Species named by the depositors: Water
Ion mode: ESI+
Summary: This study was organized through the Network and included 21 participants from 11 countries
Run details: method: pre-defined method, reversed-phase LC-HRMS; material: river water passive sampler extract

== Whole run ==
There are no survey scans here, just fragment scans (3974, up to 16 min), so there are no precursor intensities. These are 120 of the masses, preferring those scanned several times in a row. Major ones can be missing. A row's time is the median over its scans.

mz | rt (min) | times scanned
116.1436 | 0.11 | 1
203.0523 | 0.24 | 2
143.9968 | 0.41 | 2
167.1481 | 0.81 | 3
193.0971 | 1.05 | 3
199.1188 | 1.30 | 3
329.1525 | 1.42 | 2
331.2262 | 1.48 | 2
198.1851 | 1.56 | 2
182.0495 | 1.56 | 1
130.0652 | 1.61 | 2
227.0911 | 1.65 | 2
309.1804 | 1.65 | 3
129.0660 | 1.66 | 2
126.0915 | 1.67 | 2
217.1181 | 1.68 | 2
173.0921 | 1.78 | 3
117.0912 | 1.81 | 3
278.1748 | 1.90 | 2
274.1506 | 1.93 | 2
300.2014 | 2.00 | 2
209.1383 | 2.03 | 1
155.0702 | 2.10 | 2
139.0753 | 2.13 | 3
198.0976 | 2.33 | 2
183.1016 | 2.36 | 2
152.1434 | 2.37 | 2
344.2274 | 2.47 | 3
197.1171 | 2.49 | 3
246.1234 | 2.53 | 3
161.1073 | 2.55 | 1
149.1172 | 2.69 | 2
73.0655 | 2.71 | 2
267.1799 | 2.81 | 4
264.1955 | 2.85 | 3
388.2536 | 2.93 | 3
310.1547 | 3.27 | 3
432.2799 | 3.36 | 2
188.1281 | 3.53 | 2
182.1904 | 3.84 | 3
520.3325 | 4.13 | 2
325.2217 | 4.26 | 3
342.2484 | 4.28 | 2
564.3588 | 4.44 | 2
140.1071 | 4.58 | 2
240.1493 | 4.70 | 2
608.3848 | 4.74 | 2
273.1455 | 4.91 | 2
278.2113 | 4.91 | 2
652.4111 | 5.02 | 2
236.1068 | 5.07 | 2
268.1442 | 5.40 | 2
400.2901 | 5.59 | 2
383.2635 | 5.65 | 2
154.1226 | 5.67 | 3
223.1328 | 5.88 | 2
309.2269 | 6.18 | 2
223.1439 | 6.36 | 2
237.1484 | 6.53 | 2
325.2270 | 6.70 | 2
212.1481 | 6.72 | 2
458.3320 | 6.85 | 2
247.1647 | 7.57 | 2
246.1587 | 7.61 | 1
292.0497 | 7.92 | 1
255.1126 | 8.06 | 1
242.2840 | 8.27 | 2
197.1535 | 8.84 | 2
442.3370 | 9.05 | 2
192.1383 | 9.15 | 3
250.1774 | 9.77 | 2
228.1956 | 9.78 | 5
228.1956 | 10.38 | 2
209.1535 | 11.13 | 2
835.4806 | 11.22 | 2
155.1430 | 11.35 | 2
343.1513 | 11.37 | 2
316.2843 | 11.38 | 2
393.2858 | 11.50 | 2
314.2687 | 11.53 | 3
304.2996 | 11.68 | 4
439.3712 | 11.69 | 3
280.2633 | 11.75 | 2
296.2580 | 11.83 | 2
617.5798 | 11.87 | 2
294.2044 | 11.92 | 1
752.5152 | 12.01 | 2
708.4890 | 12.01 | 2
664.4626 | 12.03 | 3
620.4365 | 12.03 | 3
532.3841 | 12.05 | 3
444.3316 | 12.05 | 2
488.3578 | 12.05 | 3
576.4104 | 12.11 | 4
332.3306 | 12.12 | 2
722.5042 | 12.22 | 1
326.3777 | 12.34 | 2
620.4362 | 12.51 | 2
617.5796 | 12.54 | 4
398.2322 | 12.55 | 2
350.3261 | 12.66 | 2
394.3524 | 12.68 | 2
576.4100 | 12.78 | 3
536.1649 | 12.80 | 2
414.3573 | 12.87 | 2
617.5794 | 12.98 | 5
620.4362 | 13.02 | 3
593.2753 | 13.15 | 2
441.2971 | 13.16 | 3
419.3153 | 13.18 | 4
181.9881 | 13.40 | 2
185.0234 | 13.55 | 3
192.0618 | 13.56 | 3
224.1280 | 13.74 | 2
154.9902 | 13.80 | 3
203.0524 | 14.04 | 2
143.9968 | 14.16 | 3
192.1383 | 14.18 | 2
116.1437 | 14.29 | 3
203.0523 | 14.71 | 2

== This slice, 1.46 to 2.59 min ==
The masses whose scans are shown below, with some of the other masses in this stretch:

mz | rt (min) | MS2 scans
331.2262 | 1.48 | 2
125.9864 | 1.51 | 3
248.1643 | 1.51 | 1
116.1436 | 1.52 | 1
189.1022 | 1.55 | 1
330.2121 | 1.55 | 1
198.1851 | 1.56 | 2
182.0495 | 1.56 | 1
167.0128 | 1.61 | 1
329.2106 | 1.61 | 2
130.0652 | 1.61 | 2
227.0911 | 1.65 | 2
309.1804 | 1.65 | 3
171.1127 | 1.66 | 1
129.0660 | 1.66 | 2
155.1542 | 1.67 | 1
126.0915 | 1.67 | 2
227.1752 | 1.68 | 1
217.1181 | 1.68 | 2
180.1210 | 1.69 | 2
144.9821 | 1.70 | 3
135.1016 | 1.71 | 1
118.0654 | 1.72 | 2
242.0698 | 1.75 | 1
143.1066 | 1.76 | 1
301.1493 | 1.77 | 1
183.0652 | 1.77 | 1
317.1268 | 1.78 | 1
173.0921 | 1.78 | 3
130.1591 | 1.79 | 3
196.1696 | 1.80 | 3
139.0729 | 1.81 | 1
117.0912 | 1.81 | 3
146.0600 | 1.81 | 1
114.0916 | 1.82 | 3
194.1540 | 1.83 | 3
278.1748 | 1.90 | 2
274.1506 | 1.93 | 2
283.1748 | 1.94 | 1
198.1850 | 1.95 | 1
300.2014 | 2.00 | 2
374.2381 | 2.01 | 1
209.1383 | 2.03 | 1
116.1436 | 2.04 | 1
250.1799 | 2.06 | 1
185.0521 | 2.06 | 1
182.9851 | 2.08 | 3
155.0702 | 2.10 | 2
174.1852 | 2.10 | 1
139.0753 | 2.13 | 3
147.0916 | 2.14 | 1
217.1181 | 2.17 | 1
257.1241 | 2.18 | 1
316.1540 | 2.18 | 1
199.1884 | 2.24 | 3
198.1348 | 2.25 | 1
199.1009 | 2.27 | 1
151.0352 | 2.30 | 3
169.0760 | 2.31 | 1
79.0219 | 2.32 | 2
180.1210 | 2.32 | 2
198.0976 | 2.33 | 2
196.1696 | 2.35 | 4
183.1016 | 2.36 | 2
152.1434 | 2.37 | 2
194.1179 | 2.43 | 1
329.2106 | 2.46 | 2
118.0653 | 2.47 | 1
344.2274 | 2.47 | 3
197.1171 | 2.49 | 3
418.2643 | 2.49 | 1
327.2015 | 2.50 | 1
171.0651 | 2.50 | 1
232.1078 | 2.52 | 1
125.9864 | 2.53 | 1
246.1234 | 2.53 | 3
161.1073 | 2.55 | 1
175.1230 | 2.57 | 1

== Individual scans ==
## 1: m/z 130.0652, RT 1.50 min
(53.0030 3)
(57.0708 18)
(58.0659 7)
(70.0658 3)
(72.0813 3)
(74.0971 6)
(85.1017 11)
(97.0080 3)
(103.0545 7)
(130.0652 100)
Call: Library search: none. Formula: undetermined. Precursor loses HCN to 103.0545. Fragments with one fitting formula: 103.0545 C8H7+.

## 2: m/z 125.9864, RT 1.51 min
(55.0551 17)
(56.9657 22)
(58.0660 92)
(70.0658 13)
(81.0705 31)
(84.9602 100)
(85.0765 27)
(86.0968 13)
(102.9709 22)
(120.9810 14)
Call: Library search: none. Formula: undetermined.

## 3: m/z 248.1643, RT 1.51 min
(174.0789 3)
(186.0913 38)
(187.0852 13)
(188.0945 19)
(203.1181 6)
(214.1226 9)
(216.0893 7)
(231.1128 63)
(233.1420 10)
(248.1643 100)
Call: Ion formula C15H22NO2+; adduct and structure open. A better scan would help confirm this.

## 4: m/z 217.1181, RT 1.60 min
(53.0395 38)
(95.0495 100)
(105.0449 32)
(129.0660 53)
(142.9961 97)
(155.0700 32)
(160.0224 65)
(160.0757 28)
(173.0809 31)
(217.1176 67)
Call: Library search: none. Formula: undetermined. Fragments with one fitting formula: 129.0660 C5H9N2O2+, 95.0495 C6H7O+.

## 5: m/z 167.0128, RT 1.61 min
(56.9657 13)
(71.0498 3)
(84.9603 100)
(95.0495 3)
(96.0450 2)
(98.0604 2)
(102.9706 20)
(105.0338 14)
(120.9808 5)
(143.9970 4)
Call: Reads as inorganic or metal-containing ion. (p = 0.80)

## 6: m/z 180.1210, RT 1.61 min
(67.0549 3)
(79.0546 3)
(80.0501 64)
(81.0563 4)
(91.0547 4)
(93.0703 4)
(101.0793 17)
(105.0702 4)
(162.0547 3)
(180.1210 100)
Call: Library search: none. Formula: undetermined.

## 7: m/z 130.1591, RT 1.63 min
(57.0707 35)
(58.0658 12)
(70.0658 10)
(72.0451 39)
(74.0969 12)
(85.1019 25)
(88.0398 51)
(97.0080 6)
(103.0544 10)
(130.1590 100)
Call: Best ion formula, uncertain: C8H20N+. A better scan would help confirm this.

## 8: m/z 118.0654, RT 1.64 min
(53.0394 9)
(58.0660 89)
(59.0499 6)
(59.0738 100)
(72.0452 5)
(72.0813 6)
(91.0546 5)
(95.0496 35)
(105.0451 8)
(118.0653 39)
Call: Fragments: 91.0546 C7H7+, 53.0394 C4H5+. Ion formula C8H8N+; adduct and structure open.

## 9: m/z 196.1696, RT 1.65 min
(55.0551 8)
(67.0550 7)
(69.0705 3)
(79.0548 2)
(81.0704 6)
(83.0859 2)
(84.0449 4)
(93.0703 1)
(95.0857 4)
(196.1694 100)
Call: Peaks explained: 81.0704 C6H9+, 67.0550 C5H7+, 55.0551 C4H7+. Ion C12H22NO+, likely [M+H]+ of C12H21NO; structure open. (p = 0.75).
Possible structures for C12H21NO [M+H]+ (probability):
  5-[(E)-oct-1-enyl]pyrrolidin-2-one, CCCCCCC=CC1CCC(=O)N1 0.17
  other 0.83

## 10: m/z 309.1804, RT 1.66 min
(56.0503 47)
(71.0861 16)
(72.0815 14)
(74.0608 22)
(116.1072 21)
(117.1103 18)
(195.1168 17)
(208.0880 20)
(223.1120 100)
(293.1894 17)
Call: Ion C16H25N2O4+, likely [M+H]+ of C16H24N2O4; structure open. A better scan would help confirm this. (p = 0.72).
Possible structures for C16H24N2O4 [M+H]+ (probability):
  Diacetolol, CC(=O)Nc1ccc(OCC(O)CNC(C)C)c(C(C)=O)c1 0.20
  other 0.80

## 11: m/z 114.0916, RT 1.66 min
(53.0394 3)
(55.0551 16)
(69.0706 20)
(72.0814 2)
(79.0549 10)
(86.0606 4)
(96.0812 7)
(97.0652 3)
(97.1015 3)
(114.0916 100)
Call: Assigned product ions: 96.0812 C6H10N+, 79.0549 C6H7+, 69.0706 C5H9+, 55.0551 C4H7+. Tentatively Caprolactam, OC1=NCCCCC1 (C6H11NO, [M+H]+). (p = 0.54).
Possible structures for C6H11NO [M+H]+ (probability):
  Caprolactam, OC1=NCCCCC1 0.54
  Cyclohexanone oxime, ON=C1CCCCC1 0.07
  other 0.39

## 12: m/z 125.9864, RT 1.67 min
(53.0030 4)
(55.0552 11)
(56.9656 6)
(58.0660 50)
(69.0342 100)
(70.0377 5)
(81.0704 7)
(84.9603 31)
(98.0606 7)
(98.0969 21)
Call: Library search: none. Formula: undetermined.

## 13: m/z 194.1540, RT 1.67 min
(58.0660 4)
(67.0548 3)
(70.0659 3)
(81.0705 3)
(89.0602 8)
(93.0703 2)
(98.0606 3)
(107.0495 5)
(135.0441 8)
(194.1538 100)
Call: Best ion formula, uncertain: C12H20NO+. The call may need more than this one scan. (p = 0.83).
Possible structures for C12H19NO [M+H]+ (probability):
  1-azatricyclo[7.3.1.05,13]tridecan-2-one, O=C1CCC2CCCC3CCCN1C32 0.12
  other 0.88

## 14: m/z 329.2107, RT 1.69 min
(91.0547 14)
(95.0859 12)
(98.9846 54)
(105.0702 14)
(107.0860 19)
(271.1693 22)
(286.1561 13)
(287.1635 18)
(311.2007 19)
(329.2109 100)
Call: Peaks explained: 271.1693 C18H23O2+, 107.0860 C8H11+. Ion C21H29O3+, likely [M+H]+ of C21H28O3; structure open. (p = 0.75). Likely class: Benzopyrans.
Possible structures for C21H28O3 [M+H]+ (probability):
  CCCCCc1cc(O)c2c(c1)OC(C)(C)C1=C2CC(C)CC1=O 0.11
  CCCCCc1cc(O)c2c(c1)OC(C)(C)C1=C2C(=O)C(C)CC1 0.05
  other 0.84

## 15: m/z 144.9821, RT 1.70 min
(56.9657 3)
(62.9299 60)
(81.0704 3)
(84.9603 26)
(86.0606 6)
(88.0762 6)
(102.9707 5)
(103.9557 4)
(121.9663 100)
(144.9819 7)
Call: Likely iron adduct ion: FeC3H7NO2+. (p = 0.97)

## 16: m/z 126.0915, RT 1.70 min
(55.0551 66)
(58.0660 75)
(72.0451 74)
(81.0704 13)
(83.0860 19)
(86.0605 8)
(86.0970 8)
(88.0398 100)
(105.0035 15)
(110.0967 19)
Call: Fragment formulas: 83.0860 C6H11+, 72.0451 C3H6NO+, 58.0660 C3H8N+, 55.0551 C4H7+. Best ion formula, uncertain: C7H12NO+. (p = 0.89)

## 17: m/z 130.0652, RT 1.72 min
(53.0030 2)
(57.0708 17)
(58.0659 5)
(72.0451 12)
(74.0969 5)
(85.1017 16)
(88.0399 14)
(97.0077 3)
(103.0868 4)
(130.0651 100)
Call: Best ion formula, uncertain: C9H8N+. The call may need more than this one scan.

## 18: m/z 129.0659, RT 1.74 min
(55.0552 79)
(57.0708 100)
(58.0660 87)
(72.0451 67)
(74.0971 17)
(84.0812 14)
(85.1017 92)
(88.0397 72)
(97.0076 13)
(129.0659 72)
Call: Fragment formulas: 88.0397 C3H6NO2+, 72.0451 C3H6NO+, 58.0660 C3H8N+, 57.0708 C4H9+, 55.0552 C4H7+. Best ion formula, uncertain: C5H9N2O2+. (p = 0.84)

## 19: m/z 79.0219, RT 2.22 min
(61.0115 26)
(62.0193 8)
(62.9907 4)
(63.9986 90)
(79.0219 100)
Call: Best ion formula, uncertain: C2H7OS+. (p = 0.90).
Possible structures for C2H6OS [M+H]+ (probability):
  Dimethyl sulfoxide, C[S+](C)[O-] 0.31
  2-Mercaptoethanol, OCCS 0.04
  other 0.65

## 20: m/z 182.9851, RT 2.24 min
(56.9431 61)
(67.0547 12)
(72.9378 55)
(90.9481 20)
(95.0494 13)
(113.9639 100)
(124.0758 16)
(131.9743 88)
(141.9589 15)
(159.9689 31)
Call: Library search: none. Formula: undetermined.

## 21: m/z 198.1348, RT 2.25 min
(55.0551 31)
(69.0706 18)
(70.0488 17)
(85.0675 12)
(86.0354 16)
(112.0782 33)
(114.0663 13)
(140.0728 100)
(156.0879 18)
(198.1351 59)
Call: Best ion formula, uncertain: C8H16N5O+. The call may need more than this one scan.

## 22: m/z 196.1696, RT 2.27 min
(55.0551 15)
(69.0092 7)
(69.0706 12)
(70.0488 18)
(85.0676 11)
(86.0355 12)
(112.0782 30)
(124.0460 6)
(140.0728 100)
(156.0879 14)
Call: Ion formula C12H22NO+; adduct and structure open. A better scan would help confirm this. Some main peaks are unassigned, so the spectrum may be mixed.

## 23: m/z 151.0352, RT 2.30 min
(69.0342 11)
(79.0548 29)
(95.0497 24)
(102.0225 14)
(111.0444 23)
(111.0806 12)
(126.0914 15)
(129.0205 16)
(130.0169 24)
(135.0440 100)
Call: Likely magnesium adduct ion: MgC5H7N2O2+. A better scan would help confirm this. (p = 0.77)

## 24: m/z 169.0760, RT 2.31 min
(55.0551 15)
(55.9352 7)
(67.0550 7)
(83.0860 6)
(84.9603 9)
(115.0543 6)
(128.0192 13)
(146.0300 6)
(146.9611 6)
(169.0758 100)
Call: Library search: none. Formula: undetermined. Fragments with one fitting formula: 115.0543 C9H7+.

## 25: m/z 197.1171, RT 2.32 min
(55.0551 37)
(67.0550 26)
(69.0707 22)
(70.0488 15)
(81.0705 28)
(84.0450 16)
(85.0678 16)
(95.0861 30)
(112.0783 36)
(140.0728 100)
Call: Peaks explained: 95.0861 C7H11+, 81.0705 C6H9+, 67.0550 C5H7+, 55.0551 C4H7+. Best ion formula, uncertain: C11H17O3+.

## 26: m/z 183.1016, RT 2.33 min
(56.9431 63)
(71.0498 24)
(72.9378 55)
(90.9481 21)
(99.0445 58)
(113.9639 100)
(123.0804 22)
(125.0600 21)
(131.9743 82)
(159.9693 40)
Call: Fragment formulas: 125.0600 C7H9O2+, 123.0804 C8H11O+, 99.0445 C5H7O2+, 71.0498 C4H7O+. Best ion formula, uncertain: C10H15O3+.

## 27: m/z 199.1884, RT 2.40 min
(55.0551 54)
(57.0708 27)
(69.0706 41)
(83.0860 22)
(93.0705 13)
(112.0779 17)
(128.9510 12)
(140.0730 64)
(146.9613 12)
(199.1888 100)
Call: Ion formula C12H24NO+; adduct and structure open. What was isolated is the M+1 isotope of that ion. (p = 0.98)

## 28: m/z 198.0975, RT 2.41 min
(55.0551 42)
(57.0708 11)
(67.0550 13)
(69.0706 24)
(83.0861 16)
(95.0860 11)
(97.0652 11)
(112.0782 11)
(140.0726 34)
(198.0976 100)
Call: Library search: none. Formula: undetermined.

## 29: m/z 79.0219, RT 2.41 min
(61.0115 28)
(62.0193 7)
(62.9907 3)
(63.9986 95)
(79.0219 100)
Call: Best ion formula, uncertain: C2H7OS+. (p = 0.90).
Possible structures for C2H6OS [M+H]+ (probability):
  Dimethyl sulfoxide, C[S+](C)[O-] 0.31
  2-Mercaptoethanol, OCCS 0.04
  other 0.65

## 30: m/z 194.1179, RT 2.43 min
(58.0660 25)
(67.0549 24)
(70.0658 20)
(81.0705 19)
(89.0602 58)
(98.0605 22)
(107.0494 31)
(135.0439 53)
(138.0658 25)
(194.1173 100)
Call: Fragment formulas: 135.0439 C8H7O2+, 107.0494 C7H7O+, 58.0660 C3H8N+. Best ion formula, uncertain: C11H16NO2+. (p = 0.78)

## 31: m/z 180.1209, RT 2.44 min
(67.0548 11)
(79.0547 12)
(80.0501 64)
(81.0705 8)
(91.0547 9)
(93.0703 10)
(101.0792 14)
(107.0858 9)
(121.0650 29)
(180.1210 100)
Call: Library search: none. Formula: undetermined.

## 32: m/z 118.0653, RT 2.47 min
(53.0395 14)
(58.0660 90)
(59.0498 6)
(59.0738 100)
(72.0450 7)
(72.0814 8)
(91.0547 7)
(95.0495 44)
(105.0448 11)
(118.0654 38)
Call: Assigned product ions: 91.0547 C7H7+, 53.0395 C4H5+. Ion formula C8H8N+; adduct and structure open.

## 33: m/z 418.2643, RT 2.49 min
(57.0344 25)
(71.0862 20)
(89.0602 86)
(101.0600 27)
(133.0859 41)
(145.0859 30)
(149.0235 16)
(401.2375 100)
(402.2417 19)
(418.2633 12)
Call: Assigned product ions: 145.0859 C7H13O3+, 133.0859 C6H13O3+, 101.0600 C5H9O2+, 89.0602 C4H9O2+. Ion C17H40NO10+, likely [M+NH4]+ of C17H36O10; structure open. (p = 0.95). Likely class: Glycerolipids.
Possible structures for C17H36O10 [M+NH4]+ (probability):
  OCCOCCOCCOCCOCCOCC(O)COCCOCCO (in silico) 0.08
  OCCOCCOCCOCCOCC(O)COCCOCCOCCO (in silico) 0.07
  other 0.85

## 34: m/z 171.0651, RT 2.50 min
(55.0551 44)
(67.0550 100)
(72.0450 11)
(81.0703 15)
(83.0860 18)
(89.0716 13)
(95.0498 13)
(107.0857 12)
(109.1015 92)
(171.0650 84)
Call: Assigned ions: 83.0860 C6H11+, 67.0550 C5H7+, 55.0551 C4H7+. Ion C8H11O4+, likely [M+H]+ of C8H10O4; structure open. (p = 0.77)

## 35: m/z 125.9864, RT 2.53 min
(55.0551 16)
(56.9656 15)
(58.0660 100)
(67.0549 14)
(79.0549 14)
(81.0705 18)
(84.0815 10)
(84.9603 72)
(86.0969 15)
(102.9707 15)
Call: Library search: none. Formula: undetermined.

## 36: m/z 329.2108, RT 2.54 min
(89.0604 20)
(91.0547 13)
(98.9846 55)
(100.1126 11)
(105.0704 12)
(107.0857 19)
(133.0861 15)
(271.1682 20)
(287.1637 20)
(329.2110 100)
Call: Ion formula C21H29O3+; adduct and structure open.

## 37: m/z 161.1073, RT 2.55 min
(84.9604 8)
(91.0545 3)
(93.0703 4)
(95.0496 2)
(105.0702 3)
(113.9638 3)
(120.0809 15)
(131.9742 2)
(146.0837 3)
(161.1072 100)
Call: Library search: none. Formula: undetermined. Fragments with one fitting formula: 120.0809 C8H10N+, 105.0702 C8H9+, 93.0703 C7H9+, 91.0545 C7H7+.

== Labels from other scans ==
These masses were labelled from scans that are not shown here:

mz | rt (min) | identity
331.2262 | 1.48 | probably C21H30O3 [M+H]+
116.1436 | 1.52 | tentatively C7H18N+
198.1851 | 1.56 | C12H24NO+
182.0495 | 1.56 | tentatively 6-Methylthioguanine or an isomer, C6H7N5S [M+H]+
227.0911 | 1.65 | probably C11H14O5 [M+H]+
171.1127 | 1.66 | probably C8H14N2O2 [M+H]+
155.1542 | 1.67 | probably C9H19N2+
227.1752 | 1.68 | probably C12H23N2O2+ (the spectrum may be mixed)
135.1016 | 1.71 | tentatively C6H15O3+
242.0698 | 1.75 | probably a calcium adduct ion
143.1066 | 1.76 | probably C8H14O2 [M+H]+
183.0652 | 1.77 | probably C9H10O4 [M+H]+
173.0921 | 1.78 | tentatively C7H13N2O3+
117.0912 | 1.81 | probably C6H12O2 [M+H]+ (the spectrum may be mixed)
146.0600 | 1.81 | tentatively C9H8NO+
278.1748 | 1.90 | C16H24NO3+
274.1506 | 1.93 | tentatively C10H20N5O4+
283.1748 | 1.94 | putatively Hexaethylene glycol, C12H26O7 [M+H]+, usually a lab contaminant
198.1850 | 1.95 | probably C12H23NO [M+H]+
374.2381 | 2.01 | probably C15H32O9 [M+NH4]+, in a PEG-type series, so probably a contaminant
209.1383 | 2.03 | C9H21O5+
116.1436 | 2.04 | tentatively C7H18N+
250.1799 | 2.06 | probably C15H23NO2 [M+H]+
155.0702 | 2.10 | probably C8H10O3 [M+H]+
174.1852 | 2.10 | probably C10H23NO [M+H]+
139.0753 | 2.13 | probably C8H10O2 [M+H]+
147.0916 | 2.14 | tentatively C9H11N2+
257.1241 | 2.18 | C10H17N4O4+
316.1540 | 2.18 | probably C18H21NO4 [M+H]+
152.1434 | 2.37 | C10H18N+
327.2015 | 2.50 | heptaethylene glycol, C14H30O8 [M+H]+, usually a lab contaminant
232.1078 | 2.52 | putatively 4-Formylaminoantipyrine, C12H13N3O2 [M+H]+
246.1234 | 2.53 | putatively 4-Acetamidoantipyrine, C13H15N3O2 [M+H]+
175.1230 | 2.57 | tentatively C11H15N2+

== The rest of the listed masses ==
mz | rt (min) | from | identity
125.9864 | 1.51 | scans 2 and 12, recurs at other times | no label (perhaps background, or a peak's tail)
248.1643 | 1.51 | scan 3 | probably C15H22NO2+
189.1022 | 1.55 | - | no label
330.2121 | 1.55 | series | likely a PEG-type polymer or detergent, one of a series with steps of C2H4O
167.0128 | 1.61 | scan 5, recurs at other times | probably an inorganic or metal-containing ion (perhaps background, or a peak's tail)
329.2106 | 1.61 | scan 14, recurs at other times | probably C21H28O3 [M+H]+ (perhaps background, or a peak's tail)
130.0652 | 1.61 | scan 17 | tentatively C9H8N+
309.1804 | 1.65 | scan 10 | probably C16H24N2O4 [M+H]+
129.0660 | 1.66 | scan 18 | tentatively C5H9N2O2+
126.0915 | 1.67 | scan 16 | tentatively C7H12NO+
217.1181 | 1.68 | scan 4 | no label
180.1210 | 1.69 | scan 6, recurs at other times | no label (perhaps background, or a peak's tail)
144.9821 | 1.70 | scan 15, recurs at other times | probably an iron adduct ion (perhaps background, or a peak's tail)
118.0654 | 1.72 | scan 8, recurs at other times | probably C8H8N+ (perhaps background, or a peak's tail)
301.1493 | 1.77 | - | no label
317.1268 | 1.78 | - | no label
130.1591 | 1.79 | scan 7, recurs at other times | tentatively C8H20N+ (perhaps background, or a peak's tail)
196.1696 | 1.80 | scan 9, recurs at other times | probably C12H21NO [M+H]+ (perhaps background, or a peak's tail)
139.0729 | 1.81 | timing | probably [M+Na]+ of the molecule that gives 117.0912 (C6H12O2)
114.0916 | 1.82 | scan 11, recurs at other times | tentatively Caprolactam, C6H11NO [M+H]+, usually a lab contaminant (perhaps background, or a peak's tail)
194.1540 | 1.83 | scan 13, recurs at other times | tentatively C12H20NO+ (perhaps background, or a peak's tail)
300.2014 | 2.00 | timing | probably [M+NH4]+ of the molecule that gives 283.1748 (putatively Hexaethylene glycol), usually a lab contaminant
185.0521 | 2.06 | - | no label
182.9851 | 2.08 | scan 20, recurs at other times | no label (perhaps background, or a peak's tail)
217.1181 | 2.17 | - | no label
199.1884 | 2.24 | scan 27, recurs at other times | perhaps an isotope peak of C12H24NO+ (perhaps background, or a peak's tail)
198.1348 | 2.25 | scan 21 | tentatively C8H16N5O+
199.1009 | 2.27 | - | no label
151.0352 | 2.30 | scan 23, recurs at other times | probably a magnesium adduct ion (perhaps background, or a peak's tail)
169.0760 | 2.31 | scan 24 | no label
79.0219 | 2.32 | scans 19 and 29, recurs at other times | tentatively C2H7OS+ (perhaps background, or a peak's tail)
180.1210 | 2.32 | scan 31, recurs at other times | no label (perhaps background, or a peak's tail)
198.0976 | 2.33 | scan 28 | no label
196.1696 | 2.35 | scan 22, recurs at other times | probably C12H22NO+ (the spectrum may be mixed) (perhaps background, or a peak's tail)
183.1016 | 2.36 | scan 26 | tentatively C10H15O3+
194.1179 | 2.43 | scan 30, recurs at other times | tentatively C11H16NO2+ (perhaps background, or a peak's tail)
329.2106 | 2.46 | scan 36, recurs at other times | probably C21H29O3+ (perhaps background, or a peak's tail)
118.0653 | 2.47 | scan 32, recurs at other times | probably C8H8N+ (perhaps background, or a peak's tail)
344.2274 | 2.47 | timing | probably [M+NH4]+ of the molecule that gives 327.2015 (heptaethylene glycol), usually a lab contaminant
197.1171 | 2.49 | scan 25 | tentatively C11H17O3+
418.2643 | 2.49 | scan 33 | probably C17H36O10 [M+NH4]+, in a PEG-type series, so probably a contaminant
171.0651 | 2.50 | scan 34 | probably C8H10O4 [M+H]+
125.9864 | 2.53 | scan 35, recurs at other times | no label (perhaps background, or a peak's tail)
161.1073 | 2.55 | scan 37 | no label

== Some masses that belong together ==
- At 1.81 min, 2 masses probably come from one molecule, C6H12O2: 117.0912 [M+H]+ and 139.0729 [M+Na]+.
- At 1.94 min, 2 masses probably come from one molecule, putatively Hexaethylene glycol (C12H26O7), usually a lab contaminant: 283.1748 [M+H]+ and 300.2014 [M+NH4]+.
- At 2.50 min, 2 masses probably come from one molecule, heptaethylene glycol (C14H30O8), usually a lab contaminant: 327.2015 [M+H]+ and 344.2274 [M+NH4]+.